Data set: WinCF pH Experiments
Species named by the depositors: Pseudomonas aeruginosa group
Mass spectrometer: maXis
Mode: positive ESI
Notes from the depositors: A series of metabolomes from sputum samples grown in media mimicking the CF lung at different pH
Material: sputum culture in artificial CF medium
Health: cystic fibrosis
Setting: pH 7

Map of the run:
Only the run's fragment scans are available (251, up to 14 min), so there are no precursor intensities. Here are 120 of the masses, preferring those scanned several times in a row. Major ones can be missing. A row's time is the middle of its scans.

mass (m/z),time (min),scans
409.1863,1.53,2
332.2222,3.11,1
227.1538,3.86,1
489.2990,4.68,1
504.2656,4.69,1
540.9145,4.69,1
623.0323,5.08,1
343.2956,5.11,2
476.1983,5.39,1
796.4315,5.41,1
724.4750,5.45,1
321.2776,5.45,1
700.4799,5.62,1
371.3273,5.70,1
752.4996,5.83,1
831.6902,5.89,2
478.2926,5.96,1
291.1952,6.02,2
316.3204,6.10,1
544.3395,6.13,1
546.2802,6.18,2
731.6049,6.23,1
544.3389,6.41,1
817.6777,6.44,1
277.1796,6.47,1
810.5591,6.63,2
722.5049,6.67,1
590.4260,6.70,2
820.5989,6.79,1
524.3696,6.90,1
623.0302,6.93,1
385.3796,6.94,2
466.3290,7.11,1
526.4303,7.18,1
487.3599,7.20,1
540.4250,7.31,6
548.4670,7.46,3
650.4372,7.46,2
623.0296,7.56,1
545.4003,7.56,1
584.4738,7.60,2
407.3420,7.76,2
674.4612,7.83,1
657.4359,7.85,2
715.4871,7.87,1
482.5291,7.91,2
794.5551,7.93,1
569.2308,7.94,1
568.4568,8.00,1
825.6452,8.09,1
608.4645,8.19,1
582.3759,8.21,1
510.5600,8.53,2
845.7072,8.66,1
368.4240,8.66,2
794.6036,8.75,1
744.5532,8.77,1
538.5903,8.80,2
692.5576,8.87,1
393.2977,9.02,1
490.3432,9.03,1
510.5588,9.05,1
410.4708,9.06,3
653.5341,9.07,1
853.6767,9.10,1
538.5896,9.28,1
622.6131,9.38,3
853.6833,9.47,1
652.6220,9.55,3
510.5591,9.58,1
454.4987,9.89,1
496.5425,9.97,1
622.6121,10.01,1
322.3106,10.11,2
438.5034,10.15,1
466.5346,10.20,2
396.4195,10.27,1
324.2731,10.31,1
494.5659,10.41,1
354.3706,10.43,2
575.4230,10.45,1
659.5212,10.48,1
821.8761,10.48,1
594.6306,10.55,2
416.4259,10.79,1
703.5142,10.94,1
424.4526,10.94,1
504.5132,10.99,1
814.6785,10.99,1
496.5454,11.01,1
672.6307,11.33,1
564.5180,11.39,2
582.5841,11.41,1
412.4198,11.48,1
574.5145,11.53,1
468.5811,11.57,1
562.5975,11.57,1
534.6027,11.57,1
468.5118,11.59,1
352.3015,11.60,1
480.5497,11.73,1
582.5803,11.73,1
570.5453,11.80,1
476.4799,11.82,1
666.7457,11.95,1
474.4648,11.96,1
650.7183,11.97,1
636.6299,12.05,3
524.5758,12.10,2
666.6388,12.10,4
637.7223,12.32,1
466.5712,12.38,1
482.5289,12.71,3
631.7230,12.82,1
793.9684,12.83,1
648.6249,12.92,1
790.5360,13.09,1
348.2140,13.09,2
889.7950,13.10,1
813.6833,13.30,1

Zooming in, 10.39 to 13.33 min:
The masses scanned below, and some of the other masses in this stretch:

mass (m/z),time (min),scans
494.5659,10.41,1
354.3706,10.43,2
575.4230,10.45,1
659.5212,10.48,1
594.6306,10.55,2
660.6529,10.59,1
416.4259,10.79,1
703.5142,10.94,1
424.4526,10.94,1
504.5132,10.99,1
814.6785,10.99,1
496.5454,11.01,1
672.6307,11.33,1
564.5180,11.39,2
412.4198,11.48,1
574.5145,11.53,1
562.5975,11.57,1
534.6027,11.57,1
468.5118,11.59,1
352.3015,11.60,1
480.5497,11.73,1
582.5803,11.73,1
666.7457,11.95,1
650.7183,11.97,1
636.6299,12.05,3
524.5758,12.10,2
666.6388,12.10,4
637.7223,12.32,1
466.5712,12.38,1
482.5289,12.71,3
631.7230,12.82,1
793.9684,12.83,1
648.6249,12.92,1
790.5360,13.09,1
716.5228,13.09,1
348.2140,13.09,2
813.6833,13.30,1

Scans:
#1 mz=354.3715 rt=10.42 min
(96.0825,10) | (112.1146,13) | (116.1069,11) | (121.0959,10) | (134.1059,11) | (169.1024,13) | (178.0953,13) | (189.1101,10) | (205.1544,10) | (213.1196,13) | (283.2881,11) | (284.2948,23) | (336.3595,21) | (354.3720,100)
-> The ion is C23H48NO+. This scan alone may not settle the call.

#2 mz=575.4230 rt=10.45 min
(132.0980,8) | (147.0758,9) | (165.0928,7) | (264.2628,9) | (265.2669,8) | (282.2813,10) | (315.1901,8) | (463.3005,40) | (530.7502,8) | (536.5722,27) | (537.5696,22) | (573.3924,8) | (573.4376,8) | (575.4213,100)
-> Low-mass fragments fit 147.0758 C5H11N2O3+. Formula: undetermined. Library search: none.

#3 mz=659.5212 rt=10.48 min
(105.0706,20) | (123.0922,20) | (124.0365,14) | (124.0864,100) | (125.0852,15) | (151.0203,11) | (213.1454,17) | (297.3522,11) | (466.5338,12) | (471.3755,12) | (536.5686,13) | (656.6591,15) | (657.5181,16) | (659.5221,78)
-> Low-mass fragments fit 124.0864 C6H10N3+, 123.0922 C7H11N2+, 105.0706 C8H9+. Formula: undetermined. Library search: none.

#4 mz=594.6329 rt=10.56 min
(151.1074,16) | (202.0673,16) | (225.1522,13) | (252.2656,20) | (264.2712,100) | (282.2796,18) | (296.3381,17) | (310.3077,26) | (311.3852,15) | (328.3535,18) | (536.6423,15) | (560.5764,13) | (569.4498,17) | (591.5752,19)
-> Low-mass fragments fit 151.1074 C5H15N2O3+. Formula: undetermined. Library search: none.

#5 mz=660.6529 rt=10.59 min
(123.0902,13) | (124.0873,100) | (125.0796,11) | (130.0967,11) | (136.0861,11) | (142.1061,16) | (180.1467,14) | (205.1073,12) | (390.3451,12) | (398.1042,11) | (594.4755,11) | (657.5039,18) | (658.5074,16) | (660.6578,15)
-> Low-mass fragments fit 136.0861 C7H10N3+, 130.0967 C5H12N3O+. Formula: undetermined. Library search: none.

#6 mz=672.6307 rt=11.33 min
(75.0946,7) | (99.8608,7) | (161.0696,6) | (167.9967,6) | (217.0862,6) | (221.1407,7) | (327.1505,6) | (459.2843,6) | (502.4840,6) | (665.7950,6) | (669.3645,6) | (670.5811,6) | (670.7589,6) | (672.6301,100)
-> Best ion formula, uncertain: C42H83NNaO3+. This ion alone may not settle the call.

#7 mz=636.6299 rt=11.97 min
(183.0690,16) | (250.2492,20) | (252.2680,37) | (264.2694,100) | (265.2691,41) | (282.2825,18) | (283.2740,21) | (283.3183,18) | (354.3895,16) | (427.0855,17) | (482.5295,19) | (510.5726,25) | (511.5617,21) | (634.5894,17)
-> Probably Cer 41:1;O2, C41H81NO3, as [M+H]+. Some main peaks are unassigned, so the spectrum may be mixed.

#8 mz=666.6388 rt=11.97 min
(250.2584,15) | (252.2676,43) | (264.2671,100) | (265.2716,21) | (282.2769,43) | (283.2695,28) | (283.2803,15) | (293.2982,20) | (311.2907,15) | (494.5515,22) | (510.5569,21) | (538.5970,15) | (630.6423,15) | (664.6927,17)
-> Likely formula C42H83NO4 ([M+H]+, ion C42H84NO4+).

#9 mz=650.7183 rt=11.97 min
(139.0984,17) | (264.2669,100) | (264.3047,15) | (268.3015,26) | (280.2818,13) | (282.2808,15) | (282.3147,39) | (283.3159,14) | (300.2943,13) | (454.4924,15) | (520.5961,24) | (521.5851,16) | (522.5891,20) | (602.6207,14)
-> Candidate ion formulas, none certain: C44H92NO+, score 0.30. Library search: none.

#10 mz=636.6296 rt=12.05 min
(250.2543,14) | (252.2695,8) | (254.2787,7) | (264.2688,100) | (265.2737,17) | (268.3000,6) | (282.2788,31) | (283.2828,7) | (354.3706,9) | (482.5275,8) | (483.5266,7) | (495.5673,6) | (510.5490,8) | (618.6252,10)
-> Fragments are those of a ceramide. Mass fits Cer 18:1;O2/23:0, C41H81NO3, as [M+H]+.
Annotated peaks: 250.2543: C17H32N+; 252.2695: C17H34N+; 264.2688: C18H34N+; 268.3000: C18H38N+; 282.2788: C18H36NO+; 354.3706: C23H48NO+; 482.5275: C32H68NO+ (C9H14O2 lost)

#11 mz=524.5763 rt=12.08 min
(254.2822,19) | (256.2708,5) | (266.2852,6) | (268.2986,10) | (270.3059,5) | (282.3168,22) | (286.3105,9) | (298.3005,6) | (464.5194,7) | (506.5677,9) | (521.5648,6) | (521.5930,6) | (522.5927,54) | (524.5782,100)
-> Best ion formula, uncertain: C35H74NO+. Estimated probability 0.58.
Annotated peaks: 254.2822: C17H36N+; 266.2852: C18H36N+; 268.2986: C18H38N+; 282.3168: C19H40N+; 286.3105: C18H40NO+; 464.5194: C32H66N+ (C3H8O lost); 506.5677: C35H72N+ (H2O lost); 524.5782: C35H74NO+ (precursor)
Possible structures for C35H73NO [M+H]+ (probability): N-heptadecyl-N-octadecylhydroxylamine, CCCCCCCCCCCCCCCCCCN(O)CCCCCCCCCCCCCCCCC (0.14); other (0.86)

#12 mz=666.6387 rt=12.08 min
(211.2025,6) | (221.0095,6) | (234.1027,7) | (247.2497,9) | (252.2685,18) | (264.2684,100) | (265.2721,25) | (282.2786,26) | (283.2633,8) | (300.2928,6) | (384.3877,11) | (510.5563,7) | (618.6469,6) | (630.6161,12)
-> Likely formula C42H83NO4 ([M+H]+, ion C42H84NO4+). Estimated probability 0.91.
Annotated peaks: 252.2685: C17H34N+; 264.2684: C18H34N+; 282.2786: C18H36NO+; 283.2633: C18H35O2+; 630.6161: C42H80NO2+ (2 H2O lost)

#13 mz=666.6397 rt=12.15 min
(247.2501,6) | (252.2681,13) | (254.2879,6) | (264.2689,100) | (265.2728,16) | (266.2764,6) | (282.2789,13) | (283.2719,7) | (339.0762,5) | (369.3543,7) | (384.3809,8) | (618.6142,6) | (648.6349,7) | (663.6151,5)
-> Probably Cer 42:1;O3, C42H83NO4, as [M+H]+. Estimated probability 0.74.
Annotated peaks: 252.2681: C17H34N+; 264.2689: C18H34N+; 282.2789: C18H36NO+; 384.3809: C24H50NO2+; 618.6142: C41H80NO2+ (CH4O2 lost)

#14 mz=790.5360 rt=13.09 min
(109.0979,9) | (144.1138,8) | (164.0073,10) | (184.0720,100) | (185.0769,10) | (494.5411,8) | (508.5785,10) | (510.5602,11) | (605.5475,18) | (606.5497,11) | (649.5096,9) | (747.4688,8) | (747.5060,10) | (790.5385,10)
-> Best ion formula, uncertain: C45H77NO8P+. Estimated probability 0.74.
Annotated peaks: 184.0720: C5H15NO4P+; 605.5475: C39H73O4+ (C6H4NO4P lost); 790.5385: C45H77NO8P+ (precursor)

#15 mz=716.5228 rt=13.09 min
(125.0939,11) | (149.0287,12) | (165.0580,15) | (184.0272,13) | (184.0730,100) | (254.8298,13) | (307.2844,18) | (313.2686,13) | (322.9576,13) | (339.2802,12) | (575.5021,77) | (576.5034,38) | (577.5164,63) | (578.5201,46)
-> The ion is C39H75NO8P+. Estimated probability 0.98.
Annotated peaks: 165.0580: C12H7N+•; 184.0272: C8H9O3P+•; 184.0730: C5H15NO4P+; 575.5021: C37H67O4+ (C2H8NO4P lost); 577.5164: C37H69O4+ (C2H6NO4P lost)

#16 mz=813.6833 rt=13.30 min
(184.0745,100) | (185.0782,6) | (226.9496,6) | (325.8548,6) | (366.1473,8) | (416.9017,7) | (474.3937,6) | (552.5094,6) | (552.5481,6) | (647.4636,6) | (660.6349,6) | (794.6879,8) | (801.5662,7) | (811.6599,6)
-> Fragments are those of a sphingomyelin. Mass fits SM 42:2;O2, C47H93N2O6P, as [M+H]+.

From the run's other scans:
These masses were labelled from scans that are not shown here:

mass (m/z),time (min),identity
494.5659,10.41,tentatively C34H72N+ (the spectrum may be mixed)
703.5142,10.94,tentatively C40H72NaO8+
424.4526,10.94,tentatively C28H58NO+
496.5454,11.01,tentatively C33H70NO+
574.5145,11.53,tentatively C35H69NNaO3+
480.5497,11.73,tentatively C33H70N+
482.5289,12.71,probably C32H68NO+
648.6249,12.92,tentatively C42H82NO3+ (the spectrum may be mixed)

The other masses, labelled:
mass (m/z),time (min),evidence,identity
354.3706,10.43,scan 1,probably C23H48NO+
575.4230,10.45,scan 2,no label
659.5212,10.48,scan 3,no label
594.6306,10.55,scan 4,no label
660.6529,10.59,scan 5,no label
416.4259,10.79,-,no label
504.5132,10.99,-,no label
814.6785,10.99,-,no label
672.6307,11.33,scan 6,tentatively C42H83NNaO3+
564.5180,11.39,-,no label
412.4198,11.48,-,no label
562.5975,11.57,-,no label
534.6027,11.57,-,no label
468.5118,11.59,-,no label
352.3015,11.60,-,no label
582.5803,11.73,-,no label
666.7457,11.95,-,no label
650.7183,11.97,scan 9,no label
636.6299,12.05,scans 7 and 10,"likely Cer 41:1;O2, C41H81NO3 [M+H]+ (the spectrum may be mixed)"
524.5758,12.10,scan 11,tentatively C35H74NO+
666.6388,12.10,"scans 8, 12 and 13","likely Cer 42:1;O3, C42H83NO4 [M+H]+"
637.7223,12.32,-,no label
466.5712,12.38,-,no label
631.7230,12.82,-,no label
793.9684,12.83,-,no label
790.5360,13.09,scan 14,tentatively C45H77NO8P+
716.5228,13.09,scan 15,C39H75NO8P+
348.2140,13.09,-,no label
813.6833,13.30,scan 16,"SM 42:2;O2, C47H93N2O6P [M+H]+"